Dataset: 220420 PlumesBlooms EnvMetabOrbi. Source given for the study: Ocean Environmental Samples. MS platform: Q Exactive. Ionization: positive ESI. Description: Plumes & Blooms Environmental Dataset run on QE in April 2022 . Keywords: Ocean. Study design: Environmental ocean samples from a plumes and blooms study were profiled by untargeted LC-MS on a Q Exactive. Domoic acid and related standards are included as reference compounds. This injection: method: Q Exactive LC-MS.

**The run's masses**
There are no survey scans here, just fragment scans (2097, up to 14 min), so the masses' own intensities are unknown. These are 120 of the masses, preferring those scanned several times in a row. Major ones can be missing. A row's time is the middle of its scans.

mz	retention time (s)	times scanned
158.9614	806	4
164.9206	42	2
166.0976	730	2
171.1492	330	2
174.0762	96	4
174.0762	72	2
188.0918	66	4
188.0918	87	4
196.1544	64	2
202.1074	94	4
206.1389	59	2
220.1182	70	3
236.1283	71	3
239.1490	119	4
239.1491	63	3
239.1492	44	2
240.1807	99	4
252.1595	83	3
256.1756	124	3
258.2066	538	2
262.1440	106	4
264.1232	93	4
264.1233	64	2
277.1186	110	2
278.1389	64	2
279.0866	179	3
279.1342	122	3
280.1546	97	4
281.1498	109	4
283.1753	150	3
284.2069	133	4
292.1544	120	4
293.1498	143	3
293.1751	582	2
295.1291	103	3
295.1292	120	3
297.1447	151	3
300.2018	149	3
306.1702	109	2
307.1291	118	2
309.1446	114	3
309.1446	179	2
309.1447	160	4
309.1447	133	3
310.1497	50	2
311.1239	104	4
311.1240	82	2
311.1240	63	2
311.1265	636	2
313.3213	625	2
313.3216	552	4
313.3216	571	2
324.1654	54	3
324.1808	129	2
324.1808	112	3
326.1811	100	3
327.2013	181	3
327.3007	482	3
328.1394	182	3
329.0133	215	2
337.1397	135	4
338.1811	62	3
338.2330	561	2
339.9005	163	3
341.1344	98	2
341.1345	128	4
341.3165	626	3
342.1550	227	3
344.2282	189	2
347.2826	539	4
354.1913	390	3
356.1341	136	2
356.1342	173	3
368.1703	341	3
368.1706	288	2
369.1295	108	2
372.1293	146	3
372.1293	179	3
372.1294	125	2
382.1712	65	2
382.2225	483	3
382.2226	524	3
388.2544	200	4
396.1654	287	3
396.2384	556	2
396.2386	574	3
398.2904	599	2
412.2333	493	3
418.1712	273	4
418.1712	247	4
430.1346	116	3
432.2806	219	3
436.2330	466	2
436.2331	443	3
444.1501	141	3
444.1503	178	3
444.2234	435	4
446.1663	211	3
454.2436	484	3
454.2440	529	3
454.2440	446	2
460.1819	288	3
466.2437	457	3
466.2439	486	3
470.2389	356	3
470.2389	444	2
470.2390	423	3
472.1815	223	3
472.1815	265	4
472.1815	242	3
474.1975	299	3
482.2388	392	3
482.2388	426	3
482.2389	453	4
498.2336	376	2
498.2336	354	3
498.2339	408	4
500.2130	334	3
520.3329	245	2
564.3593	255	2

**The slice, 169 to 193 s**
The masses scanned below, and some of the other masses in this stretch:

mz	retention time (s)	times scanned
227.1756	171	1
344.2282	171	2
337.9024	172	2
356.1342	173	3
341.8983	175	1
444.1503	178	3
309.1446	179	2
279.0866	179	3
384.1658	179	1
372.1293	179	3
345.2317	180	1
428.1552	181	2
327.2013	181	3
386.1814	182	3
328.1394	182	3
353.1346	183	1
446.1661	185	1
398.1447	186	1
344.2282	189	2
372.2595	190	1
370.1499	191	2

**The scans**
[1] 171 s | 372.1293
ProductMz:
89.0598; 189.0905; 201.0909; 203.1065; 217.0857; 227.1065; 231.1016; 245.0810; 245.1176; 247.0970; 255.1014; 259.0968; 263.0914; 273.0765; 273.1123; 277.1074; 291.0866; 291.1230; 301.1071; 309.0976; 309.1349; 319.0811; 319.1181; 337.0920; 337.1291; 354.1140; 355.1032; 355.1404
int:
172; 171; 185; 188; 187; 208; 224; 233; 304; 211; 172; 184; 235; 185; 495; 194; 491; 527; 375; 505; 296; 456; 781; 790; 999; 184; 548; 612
Composition C16H22NO9+; not identified further. Estimated probability 1.00.
Fragment ions:
- 355.1032 C16H19O9+ (NH3 lost)
- 337.0920 C16H17O8+ (H2O + NH3 lost)
- 319.0811 C16H15O7+ (2 H2O + NH3 lost)
- 309.0976 C15H17O7+ (CH5NO2 lost)
- 291.0866 C15H15O6+
- 277.1074 C15H17O5+ (CH5NO4 lost)
- 273.0765 C15H13O5+
- 263.0914 C14H15O5+
- 259.0968 C15H15O4+
- 247.0970 C14H15O4+
- 245.1176 C15H17O3+
- 245.0810 C14H13O4+
- 231.1016 C14H15O3+
- 227.1065 C15H15O2+
- 217.0857 C13H13O3+
- 203.1065 C13H15O2+
- 201.0909 C13H13O2+
- 189.0905 C12H13O2+
- 89.0598 C4H9O2+

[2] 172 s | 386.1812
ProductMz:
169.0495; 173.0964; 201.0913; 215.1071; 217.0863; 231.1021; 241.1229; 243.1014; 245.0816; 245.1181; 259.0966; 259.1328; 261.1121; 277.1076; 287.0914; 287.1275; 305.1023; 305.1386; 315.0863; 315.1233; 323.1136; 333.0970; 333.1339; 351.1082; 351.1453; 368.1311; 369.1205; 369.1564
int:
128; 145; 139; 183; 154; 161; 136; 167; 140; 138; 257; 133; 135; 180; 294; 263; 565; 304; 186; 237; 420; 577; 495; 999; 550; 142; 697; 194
Likely formula C18H24O8 ([M+NH4]+, ion C18H28NO8+). Estimated probability 0.98.
Fragment ions:
- 351.1453 C18H23O7+ (H2O + NH3 lost)
- 333.1339 C18H21O6+ (2 H2O + NH3 lost)
- 323.1136 C16H19O7+
- 315.1233 C18H19O5+
- 305.1386 C17H21O5+
- 305.1023 C16H17O6+
- 287.1275 C17H19O4+
- 287.0914 C16H15O5+
- 277.1076 C15H17O5+
- 261.1121 C15H17O4+
- 259.1328 C16H19O3+
- 259.0966 C15H15O4+
- 245.1181 C15H17O3+
- 243.1014 C15H15O3+
- 241.1229 C16H17O2+
- 201.0913 C13H13O2+
- 173.0964 C12H13O+
- 169.0495 C8H9O4+

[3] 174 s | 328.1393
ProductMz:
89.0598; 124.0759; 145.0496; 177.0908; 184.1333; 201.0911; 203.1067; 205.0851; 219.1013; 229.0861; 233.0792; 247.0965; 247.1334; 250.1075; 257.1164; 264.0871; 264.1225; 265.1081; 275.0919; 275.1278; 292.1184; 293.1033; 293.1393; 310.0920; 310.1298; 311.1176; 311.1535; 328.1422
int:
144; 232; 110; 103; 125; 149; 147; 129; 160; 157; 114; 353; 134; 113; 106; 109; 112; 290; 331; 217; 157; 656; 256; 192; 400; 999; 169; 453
Composition C15H22NO7+; not identified further. Estimated probability 1.00.
Fragment ions:
- 328.1422 precursor
- 310.1298 C15H20NO6+ (H2O lost)
- 292.1184 C15H18NO5+ (2 H2O lost)
- 275.0919 C15H15O5+ (2 H2O + NH3 lost)
- 265.1081 C14H17O5+ (CH5NO2 lost)
- 264.1225 C14H18NO4+ (CH2O2 + H2O lost)
- 264.0871 C13H14NO5+
- 250.1075 C13H16NO4+ (C2H6O3 lost)
- 247.0965 C14H15O4+
- 229.0861 C14H13O3+
- 219.1013 C13H15O3+
- 205.0851 C12H13O3+
- 203.1067 C13H15O2+
- 201.0911 C13H13O2+
- 184.1333 C10H18NO2+
- 177.0908 C11H13O2+
- 145.0496 C6H9O4+
- 89.0598 C4H9O2+

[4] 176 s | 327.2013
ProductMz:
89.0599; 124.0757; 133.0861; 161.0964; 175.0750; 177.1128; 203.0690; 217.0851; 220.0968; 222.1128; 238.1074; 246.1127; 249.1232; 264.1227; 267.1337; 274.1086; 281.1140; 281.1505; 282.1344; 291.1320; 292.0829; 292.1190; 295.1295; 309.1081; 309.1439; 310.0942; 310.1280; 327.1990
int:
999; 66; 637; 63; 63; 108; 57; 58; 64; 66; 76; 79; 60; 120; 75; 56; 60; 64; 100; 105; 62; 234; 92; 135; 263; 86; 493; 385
[M+H]+ of C14H30O8; best candidate, uncertain: heptaethylene glycol, OCCOCCOCCOCCOCCOCCOCCO. Another ion of the same compound would help confirm this. Estimated probability 0.50.
Fragment ions:
- 327.1990 precursor
- 177.1128 C8H17O4+
- 175.0750 C11H11O2+
- 161.0964 C11H13O+
- 133.0861 C6H13O3+
- 89.0599 C4H9O2+

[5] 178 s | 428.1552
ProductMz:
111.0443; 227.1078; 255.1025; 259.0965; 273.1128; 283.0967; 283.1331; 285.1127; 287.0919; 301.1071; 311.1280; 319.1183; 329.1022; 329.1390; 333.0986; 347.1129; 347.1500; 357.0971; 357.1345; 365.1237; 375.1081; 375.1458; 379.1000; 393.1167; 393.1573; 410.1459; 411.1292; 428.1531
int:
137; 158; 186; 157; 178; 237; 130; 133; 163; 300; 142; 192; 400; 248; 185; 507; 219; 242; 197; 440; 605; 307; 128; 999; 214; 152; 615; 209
Likely formula C19H22O10 ([M+NH4]+, ion C19H26NO10+). Estimated probability 0.90.
Fragment ions:
- 428.1531 precursor
- 411.1292 C19H23O10+ (NH3 lost)
- 410.1459 C19H24NO9+ (H2O lost)
- 375.1081 C19H19O8+ (2 H2O + NH3 lost)
- 365.1237 C18H21O8+ (CH5NO2 lost)
- 357.0971 C19H17O7+
- 347.1129 C18H19O7+
- 329.1022 C18H17O6+
- 319.1183 C17H19O6+
- 301.1071 C17H17O5+
- 287.0919 C16H15O5+
- 285.1127 C17H17O4+
- 283.1331 C18H19O3+
- 283.0967 C17H15O4+
- 273.1128 C16H17O4+
- 259.0965 C15H15O4+
- 255.1025 C16H15O3+
- 227.1078 C15H15O2+
- 111.0443 C6H7O2+

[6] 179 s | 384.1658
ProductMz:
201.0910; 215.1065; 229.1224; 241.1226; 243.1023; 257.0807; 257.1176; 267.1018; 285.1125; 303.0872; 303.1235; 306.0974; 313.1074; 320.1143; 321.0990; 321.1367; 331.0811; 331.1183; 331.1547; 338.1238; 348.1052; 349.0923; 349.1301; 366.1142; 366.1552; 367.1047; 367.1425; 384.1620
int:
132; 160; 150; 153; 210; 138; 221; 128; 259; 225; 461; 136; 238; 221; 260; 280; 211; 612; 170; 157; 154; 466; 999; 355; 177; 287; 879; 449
Likely formula C18H22O8 ([M+NH4]+, ion C18H26NO8+).

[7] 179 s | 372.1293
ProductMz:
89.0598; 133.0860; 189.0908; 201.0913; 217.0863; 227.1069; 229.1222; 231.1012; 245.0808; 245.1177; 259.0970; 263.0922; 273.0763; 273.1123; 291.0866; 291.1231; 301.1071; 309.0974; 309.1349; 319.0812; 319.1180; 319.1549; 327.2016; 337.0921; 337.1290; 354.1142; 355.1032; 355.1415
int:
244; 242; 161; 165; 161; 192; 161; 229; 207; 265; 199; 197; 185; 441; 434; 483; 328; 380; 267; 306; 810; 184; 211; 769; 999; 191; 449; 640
Composition C16H22NO9+; not identified further. Estimated probability 1.00.
Fragment ions:
- 355.1032 C16H19O9+ (NH3 lost)
- 337.0921 C16H17O8+ (H2O + NH3 lost)
- 319.0812 C16H15O7+ (2 H2O + NH3 lost)
- 309.0974 C15H17O7+ (CH5NO2 lost)
- 291.0866 C15H15O6+
- 273.0763 C15H13O5+
- 263.0922 C14H15O5+
- 259.0970 C15H15O4+
- 245.1177 C15H17O3+
- 245.0808 C14H13O4+
- 231.1012 C14H15O3+
- 229.1222 C15H17O2+
- 227.1069 C15H15O2+
- 217.0863 C13H13O3+
- 201.0913 C13H13O2+
- 189.0908 C12H13O2+
- 133.0860 C6H13O3+
- 89.0598 C4H9O2+

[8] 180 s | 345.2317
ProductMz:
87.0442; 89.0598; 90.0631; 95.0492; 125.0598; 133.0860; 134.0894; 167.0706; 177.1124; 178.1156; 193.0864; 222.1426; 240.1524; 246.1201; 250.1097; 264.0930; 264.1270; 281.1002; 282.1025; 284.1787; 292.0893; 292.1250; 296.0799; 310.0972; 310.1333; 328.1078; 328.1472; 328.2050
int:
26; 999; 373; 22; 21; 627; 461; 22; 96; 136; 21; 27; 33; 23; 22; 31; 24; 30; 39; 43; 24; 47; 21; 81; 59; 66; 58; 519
[M+NH4]+ of C14H30O8, probably heptaethylene glycol, OCCOCCOCCOCCOCCOCCOCCO. Estimated probability 0.89. Likely class: Organooxygen compounds. The selected precursor is its M+1 isotope peak.

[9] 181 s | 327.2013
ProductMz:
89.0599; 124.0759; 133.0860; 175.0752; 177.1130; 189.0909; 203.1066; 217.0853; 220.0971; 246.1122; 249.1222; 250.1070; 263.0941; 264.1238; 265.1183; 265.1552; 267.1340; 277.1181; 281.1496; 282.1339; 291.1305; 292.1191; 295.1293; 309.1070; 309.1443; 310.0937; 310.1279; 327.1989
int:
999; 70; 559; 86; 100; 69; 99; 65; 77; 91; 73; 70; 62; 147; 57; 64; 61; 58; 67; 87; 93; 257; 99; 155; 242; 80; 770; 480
C14H30O8, seen as [M+H]+; assigned to heptaethylene glycol, OCCOCCOCCOCCOCCOCCOCCO. Estimated probability 0.92. Likely class: Organooxygen compounds. This scan alone may not settle the call.
Ranked candidates for C14H30O8 [M+H]+:
- heptaethylene glycol, OCCOCCOCCOCCOCCOCCOCCO, p=0.92
- none of these, p=0.08
Fragment ions:
- 327.1989 precursor
- 177.1130 C8H17O4+ (*CCOCCOCCOCCO)
- 175.0752 C11H11O2+
- 133.0860 C6H13O3+ (*CCOCCOCCO)
- 89.0599 C4H9O2+ (*CCOCCO)

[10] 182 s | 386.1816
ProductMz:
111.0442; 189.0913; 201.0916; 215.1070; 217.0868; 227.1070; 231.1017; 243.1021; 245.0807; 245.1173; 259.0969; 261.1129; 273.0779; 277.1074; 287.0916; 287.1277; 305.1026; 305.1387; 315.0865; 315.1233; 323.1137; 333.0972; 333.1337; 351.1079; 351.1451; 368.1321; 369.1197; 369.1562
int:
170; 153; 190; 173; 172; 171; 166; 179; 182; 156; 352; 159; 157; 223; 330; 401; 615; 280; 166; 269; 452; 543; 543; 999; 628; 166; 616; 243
Likely formula C18H24O8 ([M+NH4]+, ion C18H28NO8+). Estimated probability 0.99.
Fragment ions:
- 351.1451 C18H23O7+ (H2O + NH3 lost)
- 333.1337 C18H21O6+ (2 H2O + NH3 lost)
- 323.1137 C16H19O7+
- 315.1233 C18H19O5+
- 305.1387 C17H21O5+
- 305.1026 C16H17O6+
- 287.1277 C17H19O4+
- 287.0916 C16H15O5+
- 277.1074 C15H17O5+
- 261.1129 C15H17O4+
- 259.0969 C15H15O4+
- 245.1173 C15H17O3+
- 243.1021 C15H15O3+
- 227.1070 C15H15O2+
- 201.0916 C13H13O2+
- 189.0913 C12H13O2+
- 111.0442 C6H7O2+

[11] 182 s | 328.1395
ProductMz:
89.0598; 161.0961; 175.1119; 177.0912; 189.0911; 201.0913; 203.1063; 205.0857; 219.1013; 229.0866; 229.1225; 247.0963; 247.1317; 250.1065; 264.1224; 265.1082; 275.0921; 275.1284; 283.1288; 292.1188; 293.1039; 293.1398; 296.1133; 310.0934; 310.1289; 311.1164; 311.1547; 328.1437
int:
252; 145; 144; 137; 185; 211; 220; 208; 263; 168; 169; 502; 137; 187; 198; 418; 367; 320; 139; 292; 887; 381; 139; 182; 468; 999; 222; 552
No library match. No confident formula. Mass differences fit H2O to 310.1289, CH4O to 296.1133, 2 H2O to 292.1188, CH2O2 + H2O to 264.1224. Fragments with one fitting formula: 89.0598 C4H9O2+. Possible markers: 89.0598 (polyethylene glycol unit).

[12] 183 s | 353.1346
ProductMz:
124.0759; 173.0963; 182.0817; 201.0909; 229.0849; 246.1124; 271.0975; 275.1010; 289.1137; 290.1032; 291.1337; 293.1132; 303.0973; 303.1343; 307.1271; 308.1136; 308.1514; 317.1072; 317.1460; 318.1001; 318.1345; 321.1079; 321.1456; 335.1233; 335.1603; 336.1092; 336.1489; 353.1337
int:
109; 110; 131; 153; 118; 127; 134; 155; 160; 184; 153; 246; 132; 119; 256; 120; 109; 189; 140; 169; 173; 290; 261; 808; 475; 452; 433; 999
Best ion formula, uncertain: C16H21N2O7+. Estimated probability 0.81.
Fragment ions:
- 353.1337 precursor
- 336.1092 C16H18NO7+ (NH3 lost)
- 335.1233 C16H19N2O6+ (H2O lost)
- 321.1079 C15H17N2O6+ (CH4O lost)
- 308.1136 C15H18NO6+ (CH3NO lost)
- 303.0973 C15H15N2O5+
- 293.1132 C14H17N2O5+ (C2H4O2 lost)
- 291.1337 C15H19N2O4+ (CH2O3 lost)
- 290.1032 C15H16NO5+ (CH5NO2 lost)
- 275.1010 C11H17NO7+•
- 246.1124 C14H16NO3+
- 201.0909 C13H13O2+
- 182.0817 C9H12NO3+
- 173.0963 C12H13O+
- 124.0759 C7H10NO+

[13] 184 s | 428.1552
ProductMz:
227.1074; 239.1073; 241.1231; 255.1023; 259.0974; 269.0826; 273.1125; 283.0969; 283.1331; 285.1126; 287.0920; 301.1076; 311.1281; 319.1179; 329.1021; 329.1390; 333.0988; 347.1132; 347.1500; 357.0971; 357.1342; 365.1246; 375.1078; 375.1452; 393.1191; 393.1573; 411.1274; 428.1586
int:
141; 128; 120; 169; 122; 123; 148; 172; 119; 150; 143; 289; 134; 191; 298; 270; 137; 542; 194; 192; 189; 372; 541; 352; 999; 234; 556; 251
Likely formula C19H22O10 ([M+NH4]+, ion C19H26NO10+). Estimated probability 0.90.
Fragment ions:
- 428.1586 precursor
- 393.1191 C19H21O9+ (H2O + NH3 lost)
- 375.1078 C19H19O8+ (2 H2O + NH3 lost)
- 365.1246 C18H21O8+ (CH5NO2 lost)
- 357.0971 C19H17O7+
- 347.1132 C18H19O7+
- 329.1021 C18H17O6+
- 319.1179 C17H19O6+
- 301.1076 C17H17O5+
- 287.0920 C16H15O5+
- 285.1126 C17H17O4+
- 283.1331 C18H19O3+
- 283.0969 C17H15O4+
- 273.1125 C16H17O4+
- 259.0974 C15H15O4+
- 255.1023 C16H15O3+
- 241.1231 C16H17O2+
- 239.1073 C16H15O2+
- 227.1074 C15H15O2+

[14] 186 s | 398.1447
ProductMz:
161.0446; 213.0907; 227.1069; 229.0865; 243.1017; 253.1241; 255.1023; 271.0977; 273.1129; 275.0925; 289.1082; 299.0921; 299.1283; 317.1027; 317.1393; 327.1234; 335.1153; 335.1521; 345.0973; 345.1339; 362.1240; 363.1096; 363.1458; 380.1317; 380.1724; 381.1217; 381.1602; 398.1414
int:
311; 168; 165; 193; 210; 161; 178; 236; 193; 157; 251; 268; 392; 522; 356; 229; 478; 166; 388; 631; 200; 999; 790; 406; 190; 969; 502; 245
Composition C18H24NO9+; not identified further.

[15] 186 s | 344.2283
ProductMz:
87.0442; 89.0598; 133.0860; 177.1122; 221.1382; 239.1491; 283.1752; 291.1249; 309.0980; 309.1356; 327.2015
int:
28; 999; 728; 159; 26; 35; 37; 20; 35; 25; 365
[M+NH4]+ of C14H30O8, probably heptaethylene glycol, OCCOCCOCCOCCOCCOCCOCCO. Estimated probability 0.76. Likely class: Organooxygen compounds.
Ranked candidates for C14H30O8 [M+NH4]+:
- heptaethylene glycol, OCCOCCOCCOCCOCCOCCOCCO, p=0.76
- none of these, p=0.24
Fragment ions:
- 327.2015 C14H31O8+ (NH3 lost)
- 177.1122 C8H17O4+ (*CCOCCOCCOCCO)
- 133.0860 C6H13O3+ (*CCOCCOCCO)
- 89.0598 C4H9O2+ (*CCOCCO)

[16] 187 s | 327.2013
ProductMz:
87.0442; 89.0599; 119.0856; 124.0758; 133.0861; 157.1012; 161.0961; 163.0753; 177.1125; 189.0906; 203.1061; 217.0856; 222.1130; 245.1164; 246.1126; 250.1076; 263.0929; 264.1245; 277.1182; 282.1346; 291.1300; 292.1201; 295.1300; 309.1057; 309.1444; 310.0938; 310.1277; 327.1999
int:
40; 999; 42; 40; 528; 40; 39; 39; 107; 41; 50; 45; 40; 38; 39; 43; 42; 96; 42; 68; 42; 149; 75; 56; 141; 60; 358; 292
[M+H]+ of C14H30O8; a weak lead is heptaethylene glycol, OCCOCCOCCOCCOCCOCCOCCO or something close to it. Estimated probability 0.67.
Ranked candidates for C14H30O8 [M+H]+:
- heptaethylene glycol, OCCOCCOCCOCCOCCOCCOCCO, p=0.13
- none of these, p=0.87
Fragment ions:
- 327.1999 precursor
- 177.1125 C8H17O4+
- 157.1012 C12H13+
- 133.0861 C6H13O3+
- 119.0856 C9H11+
- 89.0599 C4H9O2+

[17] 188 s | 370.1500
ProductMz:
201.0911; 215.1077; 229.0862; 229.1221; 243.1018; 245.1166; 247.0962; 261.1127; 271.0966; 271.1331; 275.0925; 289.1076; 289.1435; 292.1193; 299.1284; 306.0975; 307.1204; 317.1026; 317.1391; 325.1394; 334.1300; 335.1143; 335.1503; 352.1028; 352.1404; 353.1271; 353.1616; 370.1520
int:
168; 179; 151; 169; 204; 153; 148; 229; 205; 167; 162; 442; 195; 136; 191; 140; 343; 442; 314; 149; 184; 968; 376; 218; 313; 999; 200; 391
Composition C17H24NO8+; not identified further. Estimated probability 0.99.
Fragment ions:
- 370.1520 precursor
- 352.1404 C17H22NO7+ (H2O lost)
- 317.1026 C17H17O6+ (2 H2O + NH3 lost)
- 306.0975 C15H16NO6+
- 289.1076 C16H17O5+
- 275.0925 C15H15O5+
- 271.0966 C16H15O4+
- 261.1127 C15H17O4+
- 247.0962 C14H15O4+
- 245.1166 C15H17O3+
- 243.1018 C15H15O3+
- 229.1221 C15H17O2+
- 229.0862 C14H13O3+
- 215.1077 C14H15O2+
- 201.0911 C13H13O2+

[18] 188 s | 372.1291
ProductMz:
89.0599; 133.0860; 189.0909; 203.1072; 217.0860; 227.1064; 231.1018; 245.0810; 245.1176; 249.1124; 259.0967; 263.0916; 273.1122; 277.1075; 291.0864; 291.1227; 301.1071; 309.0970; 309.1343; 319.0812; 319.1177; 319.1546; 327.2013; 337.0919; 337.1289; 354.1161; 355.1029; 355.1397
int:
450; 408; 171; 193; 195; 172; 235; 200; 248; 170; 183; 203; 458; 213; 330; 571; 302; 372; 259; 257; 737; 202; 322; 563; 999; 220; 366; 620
Composition C16H22NO9+; not identified further. Estimated probability 1.00.
Fragment ions:
- 355.1029 C16H19O9+ (NH3 lost)
- 337.0919 C16H17O8+ (H2O + NH3 lost)
- 319.0812 C16H15O7+ (2 H2O + NH3 lost)
- 309.0970 C15H17O7+ (CH5NO2 lost)
- 291.0864 C15H15O6+
- 277.1075 C15H17O5+ (CH5NO4 lost)
- 263.0916 C14H15O5+
- 259.0967 C15H15O4+
- 249.1124 C14H17O4+
- 245.1176 C15H17O3+
- 245.0810 C14H13O4+
- 231.1018 C14H15O3+
- 227.1064 C15H15O2+
- 217.0860 C13H13O3+
- 203.1072 C13H15O2+
- 189.0909 C12H13O2+
- 133.0860 C6H13O3+
- 89.0599 C4H9O2+

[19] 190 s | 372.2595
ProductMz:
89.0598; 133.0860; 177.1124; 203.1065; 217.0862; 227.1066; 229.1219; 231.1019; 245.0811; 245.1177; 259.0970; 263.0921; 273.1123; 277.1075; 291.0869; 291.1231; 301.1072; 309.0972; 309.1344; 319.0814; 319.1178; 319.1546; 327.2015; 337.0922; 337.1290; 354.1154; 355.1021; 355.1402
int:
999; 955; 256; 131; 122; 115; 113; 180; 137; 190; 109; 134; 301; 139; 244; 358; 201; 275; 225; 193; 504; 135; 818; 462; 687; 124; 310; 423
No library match. No confident formula. Mass differences fit C2H7N to 327.2015. Fragments with one fitting formula: 133.0860 C6H13O3+, 89.0598 C4H9O2+. Possible markers: 133.0860 (polyethylene glycol unit), 89.0598 (polyethylene glycol unit).

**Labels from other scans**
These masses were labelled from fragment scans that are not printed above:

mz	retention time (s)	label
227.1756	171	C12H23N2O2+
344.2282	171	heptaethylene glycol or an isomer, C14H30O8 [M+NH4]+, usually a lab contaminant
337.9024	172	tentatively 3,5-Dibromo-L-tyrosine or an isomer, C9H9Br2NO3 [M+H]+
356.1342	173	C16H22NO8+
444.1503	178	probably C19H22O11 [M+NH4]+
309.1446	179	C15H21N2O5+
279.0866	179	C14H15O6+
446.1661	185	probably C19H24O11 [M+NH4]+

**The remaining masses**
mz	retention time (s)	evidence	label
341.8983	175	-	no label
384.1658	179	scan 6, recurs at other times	probably C18H22O8 [M+NH4]+ (perhaps background, or a peak's tail)
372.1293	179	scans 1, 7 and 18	C16H22NO9+
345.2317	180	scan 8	perhaps an isotope peak of C14H34NO8+
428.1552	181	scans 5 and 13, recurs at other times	probably C19H22O10 [M+NH4]+ (perhaps background, or a peak's tail)
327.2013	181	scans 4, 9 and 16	likely heptaethylene glycol, C14H30O8 [M+H]+, usually a lab contaminant
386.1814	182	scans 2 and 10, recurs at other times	probably C18H24O8 [M+NH4]+ (perhaps background, or a peak's tail)
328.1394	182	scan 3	C15H22NO7+
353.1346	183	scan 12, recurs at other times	tentatively C16H21N2O7+ (perhaps background, or a peak's tail)
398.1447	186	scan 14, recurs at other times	probably C18H24NO9+ (perhaps background, or a peak's tail)
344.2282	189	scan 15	likely heptaethylene glycol, C14H30O8 [M+NH4]+, usually a lab contaminant
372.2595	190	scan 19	no label
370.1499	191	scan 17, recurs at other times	C17H24NO8+ (perhaps background, or a peak's tail)